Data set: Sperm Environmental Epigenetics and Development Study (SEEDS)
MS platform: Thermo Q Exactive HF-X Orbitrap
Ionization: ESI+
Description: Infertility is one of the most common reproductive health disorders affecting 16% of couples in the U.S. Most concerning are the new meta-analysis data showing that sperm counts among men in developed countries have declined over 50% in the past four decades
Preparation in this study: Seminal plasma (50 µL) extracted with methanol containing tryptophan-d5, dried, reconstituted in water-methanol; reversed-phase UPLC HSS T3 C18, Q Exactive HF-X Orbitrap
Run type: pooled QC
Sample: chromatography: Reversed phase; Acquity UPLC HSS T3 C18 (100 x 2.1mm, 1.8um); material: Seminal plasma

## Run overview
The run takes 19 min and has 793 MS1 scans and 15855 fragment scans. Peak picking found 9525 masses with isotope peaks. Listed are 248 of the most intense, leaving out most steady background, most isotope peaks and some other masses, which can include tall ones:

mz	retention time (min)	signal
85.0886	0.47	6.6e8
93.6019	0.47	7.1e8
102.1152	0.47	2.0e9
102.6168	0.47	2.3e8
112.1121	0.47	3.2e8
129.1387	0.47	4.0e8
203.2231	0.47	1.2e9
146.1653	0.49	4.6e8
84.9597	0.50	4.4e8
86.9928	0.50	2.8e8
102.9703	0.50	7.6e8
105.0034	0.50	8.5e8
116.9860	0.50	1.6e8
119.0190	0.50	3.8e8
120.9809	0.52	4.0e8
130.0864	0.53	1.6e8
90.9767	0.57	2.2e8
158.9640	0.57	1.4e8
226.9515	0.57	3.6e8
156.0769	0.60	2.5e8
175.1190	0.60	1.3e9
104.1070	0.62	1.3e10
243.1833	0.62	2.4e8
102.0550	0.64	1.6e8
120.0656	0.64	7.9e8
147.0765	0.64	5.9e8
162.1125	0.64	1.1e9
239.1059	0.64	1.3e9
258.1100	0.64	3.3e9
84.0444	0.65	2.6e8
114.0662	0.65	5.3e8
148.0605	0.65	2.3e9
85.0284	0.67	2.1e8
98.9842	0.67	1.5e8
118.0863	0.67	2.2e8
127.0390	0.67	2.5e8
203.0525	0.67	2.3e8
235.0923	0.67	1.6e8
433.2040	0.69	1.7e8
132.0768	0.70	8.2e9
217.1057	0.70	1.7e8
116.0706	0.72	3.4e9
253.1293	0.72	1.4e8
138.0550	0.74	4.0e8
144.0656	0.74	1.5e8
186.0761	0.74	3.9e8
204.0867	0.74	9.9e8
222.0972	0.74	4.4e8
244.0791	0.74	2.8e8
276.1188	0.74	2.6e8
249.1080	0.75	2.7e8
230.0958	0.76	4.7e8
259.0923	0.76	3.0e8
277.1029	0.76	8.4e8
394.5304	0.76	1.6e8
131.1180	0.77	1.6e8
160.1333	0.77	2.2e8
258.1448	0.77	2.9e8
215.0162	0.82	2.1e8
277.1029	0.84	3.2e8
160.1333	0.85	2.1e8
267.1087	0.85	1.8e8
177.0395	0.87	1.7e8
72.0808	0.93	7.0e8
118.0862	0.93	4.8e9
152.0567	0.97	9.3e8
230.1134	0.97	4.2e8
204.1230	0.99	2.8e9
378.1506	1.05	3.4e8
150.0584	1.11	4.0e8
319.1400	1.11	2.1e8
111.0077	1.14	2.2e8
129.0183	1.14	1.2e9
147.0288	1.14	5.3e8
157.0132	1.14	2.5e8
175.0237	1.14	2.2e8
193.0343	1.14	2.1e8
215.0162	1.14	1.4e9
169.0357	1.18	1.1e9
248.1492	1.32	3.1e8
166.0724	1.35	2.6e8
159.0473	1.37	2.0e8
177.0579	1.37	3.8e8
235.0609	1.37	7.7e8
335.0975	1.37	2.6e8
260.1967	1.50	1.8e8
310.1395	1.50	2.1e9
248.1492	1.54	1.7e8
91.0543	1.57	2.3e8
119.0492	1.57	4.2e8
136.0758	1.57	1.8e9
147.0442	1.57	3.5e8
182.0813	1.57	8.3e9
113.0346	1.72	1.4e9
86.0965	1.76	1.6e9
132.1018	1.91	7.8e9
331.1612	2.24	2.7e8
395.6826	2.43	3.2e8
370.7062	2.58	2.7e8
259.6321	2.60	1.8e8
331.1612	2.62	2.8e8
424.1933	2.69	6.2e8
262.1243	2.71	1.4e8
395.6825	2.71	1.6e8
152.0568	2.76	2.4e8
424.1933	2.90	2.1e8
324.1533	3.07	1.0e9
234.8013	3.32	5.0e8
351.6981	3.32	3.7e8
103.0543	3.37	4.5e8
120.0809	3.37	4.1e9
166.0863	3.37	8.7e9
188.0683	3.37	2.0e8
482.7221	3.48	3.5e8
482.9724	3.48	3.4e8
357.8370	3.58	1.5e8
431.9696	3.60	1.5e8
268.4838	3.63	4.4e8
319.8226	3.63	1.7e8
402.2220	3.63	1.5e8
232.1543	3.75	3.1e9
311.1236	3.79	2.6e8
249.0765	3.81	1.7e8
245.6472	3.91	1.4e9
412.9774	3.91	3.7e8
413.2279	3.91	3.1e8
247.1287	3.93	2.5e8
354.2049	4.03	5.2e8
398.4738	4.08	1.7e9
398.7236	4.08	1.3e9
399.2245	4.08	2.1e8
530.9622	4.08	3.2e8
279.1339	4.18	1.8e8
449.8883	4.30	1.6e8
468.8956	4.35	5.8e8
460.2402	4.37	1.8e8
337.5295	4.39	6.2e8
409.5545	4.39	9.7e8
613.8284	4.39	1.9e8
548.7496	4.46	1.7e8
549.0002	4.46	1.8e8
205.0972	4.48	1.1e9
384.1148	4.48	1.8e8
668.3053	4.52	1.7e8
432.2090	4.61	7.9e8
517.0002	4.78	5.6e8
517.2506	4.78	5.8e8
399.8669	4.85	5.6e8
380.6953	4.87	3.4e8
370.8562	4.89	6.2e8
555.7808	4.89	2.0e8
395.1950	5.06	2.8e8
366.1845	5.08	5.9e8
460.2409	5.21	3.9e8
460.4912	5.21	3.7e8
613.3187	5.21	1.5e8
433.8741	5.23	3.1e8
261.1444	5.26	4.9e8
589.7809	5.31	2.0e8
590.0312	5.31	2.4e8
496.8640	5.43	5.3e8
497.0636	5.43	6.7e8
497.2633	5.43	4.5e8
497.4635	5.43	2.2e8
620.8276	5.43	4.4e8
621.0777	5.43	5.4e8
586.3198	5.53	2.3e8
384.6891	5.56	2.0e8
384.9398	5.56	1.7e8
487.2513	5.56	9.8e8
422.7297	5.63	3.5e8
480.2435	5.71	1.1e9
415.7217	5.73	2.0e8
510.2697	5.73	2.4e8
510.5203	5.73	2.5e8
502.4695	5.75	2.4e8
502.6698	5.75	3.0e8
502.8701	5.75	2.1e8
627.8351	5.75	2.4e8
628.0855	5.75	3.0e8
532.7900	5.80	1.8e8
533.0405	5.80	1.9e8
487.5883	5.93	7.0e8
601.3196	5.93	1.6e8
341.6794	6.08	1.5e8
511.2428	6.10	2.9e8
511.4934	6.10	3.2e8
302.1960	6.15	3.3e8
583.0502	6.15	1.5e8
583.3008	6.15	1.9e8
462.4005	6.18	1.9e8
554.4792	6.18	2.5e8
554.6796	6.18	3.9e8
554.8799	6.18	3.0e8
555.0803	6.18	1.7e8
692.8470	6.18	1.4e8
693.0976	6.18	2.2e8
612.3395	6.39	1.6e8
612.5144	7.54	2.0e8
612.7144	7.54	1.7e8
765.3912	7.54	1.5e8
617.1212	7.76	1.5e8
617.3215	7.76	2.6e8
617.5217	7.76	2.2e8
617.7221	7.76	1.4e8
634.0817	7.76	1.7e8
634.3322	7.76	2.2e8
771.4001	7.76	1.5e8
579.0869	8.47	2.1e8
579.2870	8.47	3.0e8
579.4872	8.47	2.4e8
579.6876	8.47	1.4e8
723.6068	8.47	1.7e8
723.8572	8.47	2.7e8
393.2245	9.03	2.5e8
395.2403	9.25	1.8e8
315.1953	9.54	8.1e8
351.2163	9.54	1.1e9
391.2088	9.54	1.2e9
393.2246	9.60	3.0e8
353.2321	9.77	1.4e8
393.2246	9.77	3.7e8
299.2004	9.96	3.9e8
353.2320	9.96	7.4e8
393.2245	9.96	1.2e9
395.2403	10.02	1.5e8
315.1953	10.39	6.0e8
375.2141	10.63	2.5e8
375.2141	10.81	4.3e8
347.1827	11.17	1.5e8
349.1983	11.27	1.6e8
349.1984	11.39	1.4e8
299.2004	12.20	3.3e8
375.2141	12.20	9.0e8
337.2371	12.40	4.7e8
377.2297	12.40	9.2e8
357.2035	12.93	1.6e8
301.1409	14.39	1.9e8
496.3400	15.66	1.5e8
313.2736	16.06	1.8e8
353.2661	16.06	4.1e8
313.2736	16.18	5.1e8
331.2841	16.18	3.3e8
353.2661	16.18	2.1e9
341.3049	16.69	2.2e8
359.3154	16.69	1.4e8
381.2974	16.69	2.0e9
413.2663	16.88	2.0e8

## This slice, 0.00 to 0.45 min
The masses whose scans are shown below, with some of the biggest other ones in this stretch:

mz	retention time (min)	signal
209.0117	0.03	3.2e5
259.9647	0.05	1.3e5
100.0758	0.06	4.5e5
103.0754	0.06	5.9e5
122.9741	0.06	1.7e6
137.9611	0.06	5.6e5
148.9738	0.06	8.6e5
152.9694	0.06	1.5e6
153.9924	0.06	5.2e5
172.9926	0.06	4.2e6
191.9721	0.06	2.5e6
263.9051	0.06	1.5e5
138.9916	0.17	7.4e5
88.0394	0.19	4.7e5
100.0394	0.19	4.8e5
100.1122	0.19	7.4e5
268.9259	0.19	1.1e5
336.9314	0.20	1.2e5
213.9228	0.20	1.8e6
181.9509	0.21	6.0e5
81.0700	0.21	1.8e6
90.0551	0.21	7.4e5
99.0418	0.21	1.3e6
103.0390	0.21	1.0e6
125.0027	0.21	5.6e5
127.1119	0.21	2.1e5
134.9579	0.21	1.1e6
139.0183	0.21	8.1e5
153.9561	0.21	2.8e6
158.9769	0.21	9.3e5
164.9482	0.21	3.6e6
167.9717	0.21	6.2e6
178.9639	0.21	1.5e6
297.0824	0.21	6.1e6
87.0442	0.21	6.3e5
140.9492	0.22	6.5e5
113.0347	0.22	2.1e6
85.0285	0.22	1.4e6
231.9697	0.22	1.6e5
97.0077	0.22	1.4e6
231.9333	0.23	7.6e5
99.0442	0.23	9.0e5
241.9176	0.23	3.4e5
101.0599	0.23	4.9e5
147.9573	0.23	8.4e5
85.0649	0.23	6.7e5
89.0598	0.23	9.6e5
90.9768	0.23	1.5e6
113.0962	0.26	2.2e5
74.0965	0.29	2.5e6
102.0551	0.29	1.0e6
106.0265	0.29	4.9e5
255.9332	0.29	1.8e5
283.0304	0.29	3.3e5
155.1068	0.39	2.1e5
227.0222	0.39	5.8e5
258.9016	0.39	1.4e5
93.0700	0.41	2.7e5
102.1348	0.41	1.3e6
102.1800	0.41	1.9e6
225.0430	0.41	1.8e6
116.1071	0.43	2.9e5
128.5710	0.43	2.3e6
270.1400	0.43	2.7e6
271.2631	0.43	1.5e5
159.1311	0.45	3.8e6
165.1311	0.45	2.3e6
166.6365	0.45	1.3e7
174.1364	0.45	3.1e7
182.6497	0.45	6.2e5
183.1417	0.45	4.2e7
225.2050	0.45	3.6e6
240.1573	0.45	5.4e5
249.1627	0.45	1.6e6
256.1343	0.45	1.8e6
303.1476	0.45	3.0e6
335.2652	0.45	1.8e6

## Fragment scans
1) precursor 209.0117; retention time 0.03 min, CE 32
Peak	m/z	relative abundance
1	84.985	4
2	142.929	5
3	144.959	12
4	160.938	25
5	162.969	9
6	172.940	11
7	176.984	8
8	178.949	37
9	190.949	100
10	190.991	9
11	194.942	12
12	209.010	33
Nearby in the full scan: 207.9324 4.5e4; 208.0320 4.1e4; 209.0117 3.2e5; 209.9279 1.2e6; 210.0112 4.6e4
Likely inorganic or metal-containing ion.

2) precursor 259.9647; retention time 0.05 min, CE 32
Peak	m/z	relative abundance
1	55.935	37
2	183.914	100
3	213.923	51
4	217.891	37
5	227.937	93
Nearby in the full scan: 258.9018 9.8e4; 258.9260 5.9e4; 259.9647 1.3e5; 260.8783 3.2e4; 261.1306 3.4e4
Likely inorganic or metal-containing ion.

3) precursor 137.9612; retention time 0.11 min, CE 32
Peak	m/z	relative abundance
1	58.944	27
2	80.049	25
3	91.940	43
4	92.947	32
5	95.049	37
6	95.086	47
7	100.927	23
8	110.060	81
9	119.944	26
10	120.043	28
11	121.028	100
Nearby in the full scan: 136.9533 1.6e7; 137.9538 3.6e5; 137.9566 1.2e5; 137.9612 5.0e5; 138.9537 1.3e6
No confident match or formula. The spectrum may be mixed.

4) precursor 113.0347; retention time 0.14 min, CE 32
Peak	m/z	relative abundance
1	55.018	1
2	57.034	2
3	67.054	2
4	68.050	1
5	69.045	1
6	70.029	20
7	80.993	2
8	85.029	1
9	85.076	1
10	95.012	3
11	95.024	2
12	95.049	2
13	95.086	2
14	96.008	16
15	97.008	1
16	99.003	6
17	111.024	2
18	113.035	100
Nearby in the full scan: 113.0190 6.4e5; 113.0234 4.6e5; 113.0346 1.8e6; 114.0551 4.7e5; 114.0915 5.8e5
Tentatively Uracil, O=c1cc[nH]c(=O)[nH]1 (C4H4N2O2, [M+H]+). The spectrum may be mixed.
Peaks:
113.035: C4H5N2O2+ precursor
96.008: C4H2NO2+ loss of NH3
95.024: C4H3N2O+ loss of H2O
70.029: C3H4NO+ loss of HNCO
69.045: C3H5N2+ loss of CO2
57.034: C3H5O+ loss of CN2O
55.018: C3H3O+ loss of CH2N2O
Candidates for C4H4N2O2 [M+H]+, with the chance of each:
Uracil, O=c1cc[nH]c(=O)[nH]1 67%
something else 33%

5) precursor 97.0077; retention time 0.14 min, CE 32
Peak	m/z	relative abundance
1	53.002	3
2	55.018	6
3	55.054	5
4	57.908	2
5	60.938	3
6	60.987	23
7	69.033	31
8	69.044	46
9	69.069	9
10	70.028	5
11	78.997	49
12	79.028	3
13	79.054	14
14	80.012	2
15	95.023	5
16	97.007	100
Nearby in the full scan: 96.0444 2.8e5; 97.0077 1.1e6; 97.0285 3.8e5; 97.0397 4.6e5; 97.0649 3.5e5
Mass differences fit H2O to 78.997, 2 H2O to 60.987. The spectrum may be mixed.

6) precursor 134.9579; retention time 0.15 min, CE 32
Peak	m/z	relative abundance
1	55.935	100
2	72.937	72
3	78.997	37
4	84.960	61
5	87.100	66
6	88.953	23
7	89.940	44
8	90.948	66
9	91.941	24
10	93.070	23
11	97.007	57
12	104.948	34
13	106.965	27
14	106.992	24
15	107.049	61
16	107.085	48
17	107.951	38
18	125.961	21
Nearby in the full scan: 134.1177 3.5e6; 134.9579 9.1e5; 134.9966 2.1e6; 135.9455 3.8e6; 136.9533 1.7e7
Likely inorganic or metal-containing ion. The spectrum may be mixed.

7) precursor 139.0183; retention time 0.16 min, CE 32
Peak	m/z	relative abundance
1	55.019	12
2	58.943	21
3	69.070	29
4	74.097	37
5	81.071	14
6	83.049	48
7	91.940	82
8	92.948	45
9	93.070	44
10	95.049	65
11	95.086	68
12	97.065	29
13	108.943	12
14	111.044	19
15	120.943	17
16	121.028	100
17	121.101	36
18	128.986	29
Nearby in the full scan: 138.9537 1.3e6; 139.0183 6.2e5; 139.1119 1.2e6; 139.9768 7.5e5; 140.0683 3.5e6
Not annotated. The spectrum may be mixed.

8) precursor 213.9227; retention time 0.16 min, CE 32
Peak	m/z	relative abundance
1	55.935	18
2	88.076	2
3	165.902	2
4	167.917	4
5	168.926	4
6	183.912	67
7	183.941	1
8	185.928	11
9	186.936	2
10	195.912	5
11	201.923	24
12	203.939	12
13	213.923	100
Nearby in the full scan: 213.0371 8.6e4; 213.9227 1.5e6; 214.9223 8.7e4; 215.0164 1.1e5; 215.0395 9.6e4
Likely inorganic or metal-containing ion.

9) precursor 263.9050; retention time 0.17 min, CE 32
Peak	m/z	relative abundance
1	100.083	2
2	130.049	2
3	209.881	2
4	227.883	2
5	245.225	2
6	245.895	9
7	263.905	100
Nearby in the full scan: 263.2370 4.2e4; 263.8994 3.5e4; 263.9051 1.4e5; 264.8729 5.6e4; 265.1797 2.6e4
Likely inorganic or metal-containing ion.

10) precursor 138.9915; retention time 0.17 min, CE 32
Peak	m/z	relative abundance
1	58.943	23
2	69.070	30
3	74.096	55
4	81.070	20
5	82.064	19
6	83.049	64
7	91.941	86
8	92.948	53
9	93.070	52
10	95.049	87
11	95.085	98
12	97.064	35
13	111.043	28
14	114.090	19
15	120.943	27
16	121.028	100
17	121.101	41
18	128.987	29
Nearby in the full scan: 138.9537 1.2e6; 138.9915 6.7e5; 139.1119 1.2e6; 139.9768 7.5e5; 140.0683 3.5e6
No confident match or formula. The spectrum may be mixed.

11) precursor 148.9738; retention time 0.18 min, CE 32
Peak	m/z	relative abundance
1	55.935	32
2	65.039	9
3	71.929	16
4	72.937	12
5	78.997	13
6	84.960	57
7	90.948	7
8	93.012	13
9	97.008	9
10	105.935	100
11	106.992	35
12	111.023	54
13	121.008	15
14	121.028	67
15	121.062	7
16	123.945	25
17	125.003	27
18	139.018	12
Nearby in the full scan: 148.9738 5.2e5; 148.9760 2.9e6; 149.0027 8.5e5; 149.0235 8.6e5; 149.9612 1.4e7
No confident match or formula.

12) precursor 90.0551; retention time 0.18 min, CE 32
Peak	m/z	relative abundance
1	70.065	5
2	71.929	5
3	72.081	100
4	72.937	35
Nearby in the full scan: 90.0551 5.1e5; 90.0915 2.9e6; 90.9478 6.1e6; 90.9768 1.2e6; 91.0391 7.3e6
No confident match or formula. The spectrum may be mixed.

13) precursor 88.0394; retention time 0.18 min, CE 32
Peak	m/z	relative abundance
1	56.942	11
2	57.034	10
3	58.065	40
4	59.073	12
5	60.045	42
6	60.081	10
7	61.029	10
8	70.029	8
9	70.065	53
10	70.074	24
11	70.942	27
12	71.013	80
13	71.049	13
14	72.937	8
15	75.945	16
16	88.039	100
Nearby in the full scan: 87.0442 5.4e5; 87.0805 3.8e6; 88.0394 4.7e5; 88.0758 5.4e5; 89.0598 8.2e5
Likely formula C3H5NO2 ([M+H]+, ion C3H6NO2+). The spectrum may be mixed.

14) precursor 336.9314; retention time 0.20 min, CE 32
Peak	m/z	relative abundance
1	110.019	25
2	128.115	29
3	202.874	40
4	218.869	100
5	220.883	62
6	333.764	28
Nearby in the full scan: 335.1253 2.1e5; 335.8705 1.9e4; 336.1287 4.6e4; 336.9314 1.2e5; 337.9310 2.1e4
Likely inorganic or metal-containing ion. A better scan would help confirm this.

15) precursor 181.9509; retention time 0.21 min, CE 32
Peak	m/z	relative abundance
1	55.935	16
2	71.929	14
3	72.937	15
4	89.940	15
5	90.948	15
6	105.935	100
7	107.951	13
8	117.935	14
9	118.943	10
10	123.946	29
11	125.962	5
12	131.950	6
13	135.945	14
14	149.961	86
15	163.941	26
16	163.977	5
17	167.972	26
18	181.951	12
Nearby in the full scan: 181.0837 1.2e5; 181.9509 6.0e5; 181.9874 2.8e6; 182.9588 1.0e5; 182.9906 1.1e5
Likely inorganic or metal-containing ion. The spectrum may be mixed.

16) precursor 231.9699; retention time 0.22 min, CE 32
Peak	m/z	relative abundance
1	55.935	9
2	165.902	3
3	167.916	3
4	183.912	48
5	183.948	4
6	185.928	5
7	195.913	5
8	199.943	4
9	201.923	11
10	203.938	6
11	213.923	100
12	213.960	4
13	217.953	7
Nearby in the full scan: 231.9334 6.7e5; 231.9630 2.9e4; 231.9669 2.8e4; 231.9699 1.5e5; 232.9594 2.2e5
Likely inorganic or metal-containing ion. The spectrum may be mixed.

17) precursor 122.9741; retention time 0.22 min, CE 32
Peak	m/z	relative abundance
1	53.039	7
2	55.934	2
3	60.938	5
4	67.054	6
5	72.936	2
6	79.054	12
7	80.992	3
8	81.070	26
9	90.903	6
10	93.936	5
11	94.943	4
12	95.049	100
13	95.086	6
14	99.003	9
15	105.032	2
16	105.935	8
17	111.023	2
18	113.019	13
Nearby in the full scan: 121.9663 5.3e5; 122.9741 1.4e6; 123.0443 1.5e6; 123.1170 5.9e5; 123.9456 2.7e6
Unassigned. The spectrum may be mixed.

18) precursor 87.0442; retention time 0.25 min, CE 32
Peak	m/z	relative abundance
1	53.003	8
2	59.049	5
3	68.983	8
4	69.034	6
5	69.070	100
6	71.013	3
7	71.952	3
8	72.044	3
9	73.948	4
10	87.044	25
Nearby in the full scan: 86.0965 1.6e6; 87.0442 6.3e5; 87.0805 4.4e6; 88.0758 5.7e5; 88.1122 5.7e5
The ion is C4H7O2+. May be an in-source fragment. Much of the strong signal is not assigned to this ion. The spectrum may be mixed.

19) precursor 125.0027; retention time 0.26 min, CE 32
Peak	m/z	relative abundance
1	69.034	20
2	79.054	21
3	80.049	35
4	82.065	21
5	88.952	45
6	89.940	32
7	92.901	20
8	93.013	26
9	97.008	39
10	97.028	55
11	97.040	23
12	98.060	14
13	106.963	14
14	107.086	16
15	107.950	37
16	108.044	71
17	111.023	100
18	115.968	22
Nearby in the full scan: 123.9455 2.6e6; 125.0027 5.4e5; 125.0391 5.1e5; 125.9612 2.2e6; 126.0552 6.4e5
Mass differences fit CO to 97.008. The spectrum may be mixed.

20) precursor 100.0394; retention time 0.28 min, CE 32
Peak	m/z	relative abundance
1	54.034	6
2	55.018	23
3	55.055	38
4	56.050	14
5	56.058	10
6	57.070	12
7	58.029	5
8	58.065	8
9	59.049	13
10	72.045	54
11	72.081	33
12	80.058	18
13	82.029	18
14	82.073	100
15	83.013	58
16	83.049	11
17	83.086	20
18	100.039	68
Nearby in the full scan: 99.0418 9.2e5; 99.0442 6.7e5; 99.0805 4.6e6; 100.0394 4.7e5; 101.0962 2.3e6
Likely formula C4H5NO2 ([M+H]+, ion C4H6NO2+). The spectrum may be mixed.

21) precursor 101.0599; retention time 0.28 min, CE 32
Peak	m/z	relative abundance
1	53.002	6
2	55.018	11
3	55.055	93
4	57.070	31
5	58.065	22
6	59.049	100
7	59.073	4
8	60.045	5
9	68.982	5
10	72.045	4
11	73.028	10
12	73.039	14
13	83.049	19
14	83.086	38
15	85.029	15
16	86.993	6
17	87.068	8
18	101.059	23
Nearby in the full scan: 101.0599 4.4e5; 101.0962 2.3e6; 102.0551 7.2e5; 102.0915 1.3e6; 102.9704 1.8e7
Tentatively Acetylacetone, CC(=O)CC(C)=O (C5H8O2, [M+H]+). The spectrum may be mixed.
Peaks:
101.059: C5H9O2+ precursor
85.029: C4H5O2+ loss of CH4
83.049: C5H7O+ loss of H2O
73.028: C3H5O2+ loss of C2H4
59.049: C3H7O+ loss of C2H2O
57.070: C4H9+ loss of CO2
55.055: C4H7+ loss of CH2O2
55.018: C3H3O+ loss of C2H6O
53.002: C3HO+
Candidates for C5H8O2 [M+H]+, with the chance of each:
Acetylacetone, CC(=O)CC(C)=O 51%
Tiglic acid, CC=C(C)C(=O)O 4%
4-pentenoic acid, C=CCCC(=O)O 3%
3,3-Dimethylacrylic acid, CC(C)=CC(=O)O 3%
something else 39%

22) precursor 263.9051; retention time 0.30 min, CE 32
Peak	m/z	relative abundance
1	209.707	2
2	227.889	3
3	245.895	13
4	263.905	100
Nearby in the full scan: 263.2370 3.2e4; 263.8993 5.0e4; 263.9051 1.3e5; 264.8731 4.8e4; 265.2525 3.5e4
Likely inorganic or metal-containing ion. A better scan would help confirm this. The spectrum may be mixed.

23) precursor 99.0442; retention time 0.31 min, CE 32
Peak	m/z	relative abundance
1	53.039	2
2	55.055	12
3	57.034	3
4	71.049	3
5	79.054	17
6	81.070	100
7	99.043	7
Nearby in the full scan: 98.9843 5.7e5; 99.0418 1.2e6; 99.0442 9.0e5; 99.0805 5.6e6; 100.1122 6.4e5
Likely formula C5H6O2 ([M+H]+, ion C5H7O2+). Much of the strong signal is not assigned to this ion. The spectrum may be mixed.

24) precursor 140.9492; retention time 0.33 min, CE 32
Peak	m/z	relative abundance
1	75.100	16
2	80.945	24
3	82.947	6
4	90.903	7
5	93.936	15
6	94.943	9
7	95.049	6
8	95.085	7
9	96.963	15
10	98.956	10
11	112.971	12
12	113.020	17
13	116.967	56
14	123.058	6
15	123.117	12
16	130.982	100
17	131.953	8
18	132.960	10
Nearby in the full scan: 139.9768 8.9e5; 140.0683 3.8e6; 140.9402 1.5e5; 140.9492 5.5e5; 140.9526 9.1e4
Likely inorganic or metal-containing ion. The spectrum may be mixed.

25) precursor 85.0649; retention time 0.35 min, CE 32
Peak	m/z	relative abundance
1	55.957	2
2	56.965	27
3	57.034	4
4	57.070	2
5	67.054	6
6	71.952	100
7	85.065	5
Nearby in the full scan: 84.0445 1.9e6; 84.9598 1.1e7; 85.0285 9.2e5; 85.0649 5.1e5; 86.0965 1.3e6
Tentative composition C5H9O+. The call may need more than this one scan. The spectrum may be mixed.

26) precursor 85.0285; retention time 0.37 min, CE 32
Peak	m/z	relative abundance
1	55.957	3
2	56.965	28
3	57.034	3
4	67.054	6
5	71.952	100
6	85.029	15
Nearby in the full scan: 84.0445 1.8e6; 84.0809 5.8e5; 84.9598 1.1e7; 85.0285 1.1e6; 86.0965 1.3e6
The ion is C4H5O2+. Another ion of the same compound would help confirm this. The spectrum may be mixed.

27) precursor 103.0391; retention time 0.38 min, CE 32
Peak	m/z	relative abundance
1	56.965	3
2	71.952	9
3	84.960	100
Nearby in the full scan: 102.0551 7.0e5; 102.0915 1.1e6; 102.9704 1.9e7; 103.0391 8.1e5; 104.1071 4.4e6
Likely formula C4H6O3 ([M+H]+, ion C4H7O3+). Much of the strong signal is not assigned to this ion. The spectrum may be mixed.

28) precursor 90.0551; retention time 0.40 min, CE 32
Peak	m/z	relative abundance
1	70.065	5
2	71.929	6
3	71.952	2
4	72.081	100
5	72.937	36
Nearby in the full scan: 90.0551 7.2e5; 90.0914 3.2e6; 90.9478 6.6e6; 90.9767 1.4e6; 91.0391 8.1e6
Unassigned. The spectrum may be mixed.

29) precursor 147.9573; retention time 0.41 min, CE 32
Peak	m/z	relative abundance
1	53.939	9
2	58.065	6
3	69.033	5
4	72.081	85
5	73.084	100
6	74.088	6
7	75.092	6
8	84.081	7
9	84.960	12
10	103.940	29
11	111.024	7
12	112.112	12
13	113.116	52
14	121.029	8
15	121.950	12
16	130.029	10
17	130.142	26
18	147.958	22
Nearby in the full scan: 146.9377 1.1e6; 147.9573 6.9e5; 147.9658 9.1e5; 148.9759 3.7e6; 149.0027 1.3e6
Likely inorganic or metal-containing ion. A better scan would help confirm this. The spectrum may be mixed.

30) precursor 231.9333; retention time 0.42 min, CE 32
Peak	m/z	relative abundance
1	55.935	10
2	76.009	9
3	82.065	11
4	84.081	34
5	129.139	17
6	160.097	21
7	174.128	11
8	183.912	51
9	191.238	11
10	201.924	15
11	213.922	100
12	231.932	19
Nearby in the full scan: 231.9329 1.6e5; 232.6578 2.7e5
Likely inorganic or metal-containing ion. A better scan would help confirm this. The spectrum may be mixed.

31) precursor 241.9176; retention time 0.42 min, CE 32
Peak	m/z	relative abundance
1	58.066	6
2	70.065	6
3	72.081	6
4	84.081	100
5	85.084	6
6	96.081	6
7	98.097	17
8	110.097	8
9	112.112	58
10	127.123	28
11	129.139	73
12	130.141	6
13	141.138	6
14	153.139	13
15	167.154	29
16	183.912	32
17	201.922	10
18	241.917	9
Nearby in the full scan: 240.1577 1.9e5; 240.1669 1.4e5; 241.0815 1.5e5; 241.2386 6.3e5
Likely inorganic or metal-containing ion. A better scan would help confirm this.

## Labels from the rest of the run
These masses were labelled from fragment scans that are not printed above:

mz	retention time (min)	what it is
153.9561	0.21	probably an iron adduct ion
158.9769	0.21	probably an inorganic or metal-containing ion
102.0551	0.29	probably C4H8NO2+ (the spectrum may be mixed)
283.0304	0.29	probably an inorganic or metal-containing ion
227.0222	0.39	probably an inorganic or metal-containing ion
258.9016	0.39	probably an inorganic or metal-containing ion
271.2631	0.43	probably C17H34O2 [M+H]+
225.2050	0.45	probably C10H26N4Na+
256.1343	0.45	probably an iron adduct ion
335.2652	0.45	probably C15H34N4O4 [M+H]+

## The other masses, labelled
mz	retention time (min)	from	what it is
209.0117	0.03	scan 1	probably an inorganic or metal-containing ion
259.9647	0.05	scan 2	probably an inorganic or metal-containing ion
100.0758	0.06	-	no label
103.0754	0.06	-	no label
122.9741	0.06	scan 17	no label
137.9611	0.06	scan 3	no label
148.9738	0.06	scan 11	no label
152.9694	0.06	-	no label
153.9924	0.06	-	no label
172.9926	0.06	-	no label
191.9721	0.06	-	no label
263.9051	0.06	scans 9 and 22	probably an inorganic or metal-containing ion
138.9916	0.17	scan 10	no label
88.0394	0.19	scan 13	probably C3H5NO2 [M+H]+ (the spectrum may be mixed)
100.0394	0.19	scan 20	probably C4H5NO2 [M+H]+ (the spectrum may be mixed)
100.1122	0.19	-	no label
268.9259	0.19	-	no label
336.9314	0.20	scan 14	probably an inorganic or metal-containing ion
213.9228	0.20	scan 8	probably an inorganic or metal-containing ion
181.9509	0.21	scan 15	probably an inorganic or metal-containing ion
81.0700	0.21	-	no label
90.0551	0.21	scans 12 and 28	no label
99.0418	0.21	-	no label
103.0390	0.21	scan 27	probably C4H6O3 [M+H]+ (the spectrum may be mixed)
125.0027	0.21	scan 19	no label
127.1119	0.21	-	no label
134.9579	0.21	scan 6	probably an inorganic or metal-containing ion
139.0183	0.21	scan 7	no label
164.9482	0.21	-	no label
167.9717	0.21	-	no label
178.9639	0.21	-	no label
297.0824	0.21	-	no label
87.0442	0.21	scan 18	probably C4H7O2+ (the spectrum may be mixed)
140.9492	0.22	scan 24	probably an inorganic or metal-containing ion
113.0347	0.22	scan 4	tentatively Uracil, C4H4N2O2 [M+H]+ (the spectrum may be mixed)
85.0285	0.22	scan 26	probably C4H5O2+ (the spectrum may be mixed)
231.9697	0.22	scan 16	probably an inorganic or metal-containing ion
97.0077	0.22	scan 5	no label
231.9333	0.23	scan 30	probably an inorganic or metal-containing ion
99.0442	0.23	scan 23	probably C5H6O2 [M+H]+ (the spectrum may be mixed)
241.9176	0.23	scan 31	probably an inorganic or metal-containing ion
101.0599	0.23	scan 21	tentatively Acetylacetone, C5H8O2 [M+H]+ (the spectrum may be mixed)
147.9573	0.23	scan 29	probably an inorganic or metal-containing ion
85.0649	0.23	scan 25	tentatively C5H9O+ (the spectrum may be mixed)
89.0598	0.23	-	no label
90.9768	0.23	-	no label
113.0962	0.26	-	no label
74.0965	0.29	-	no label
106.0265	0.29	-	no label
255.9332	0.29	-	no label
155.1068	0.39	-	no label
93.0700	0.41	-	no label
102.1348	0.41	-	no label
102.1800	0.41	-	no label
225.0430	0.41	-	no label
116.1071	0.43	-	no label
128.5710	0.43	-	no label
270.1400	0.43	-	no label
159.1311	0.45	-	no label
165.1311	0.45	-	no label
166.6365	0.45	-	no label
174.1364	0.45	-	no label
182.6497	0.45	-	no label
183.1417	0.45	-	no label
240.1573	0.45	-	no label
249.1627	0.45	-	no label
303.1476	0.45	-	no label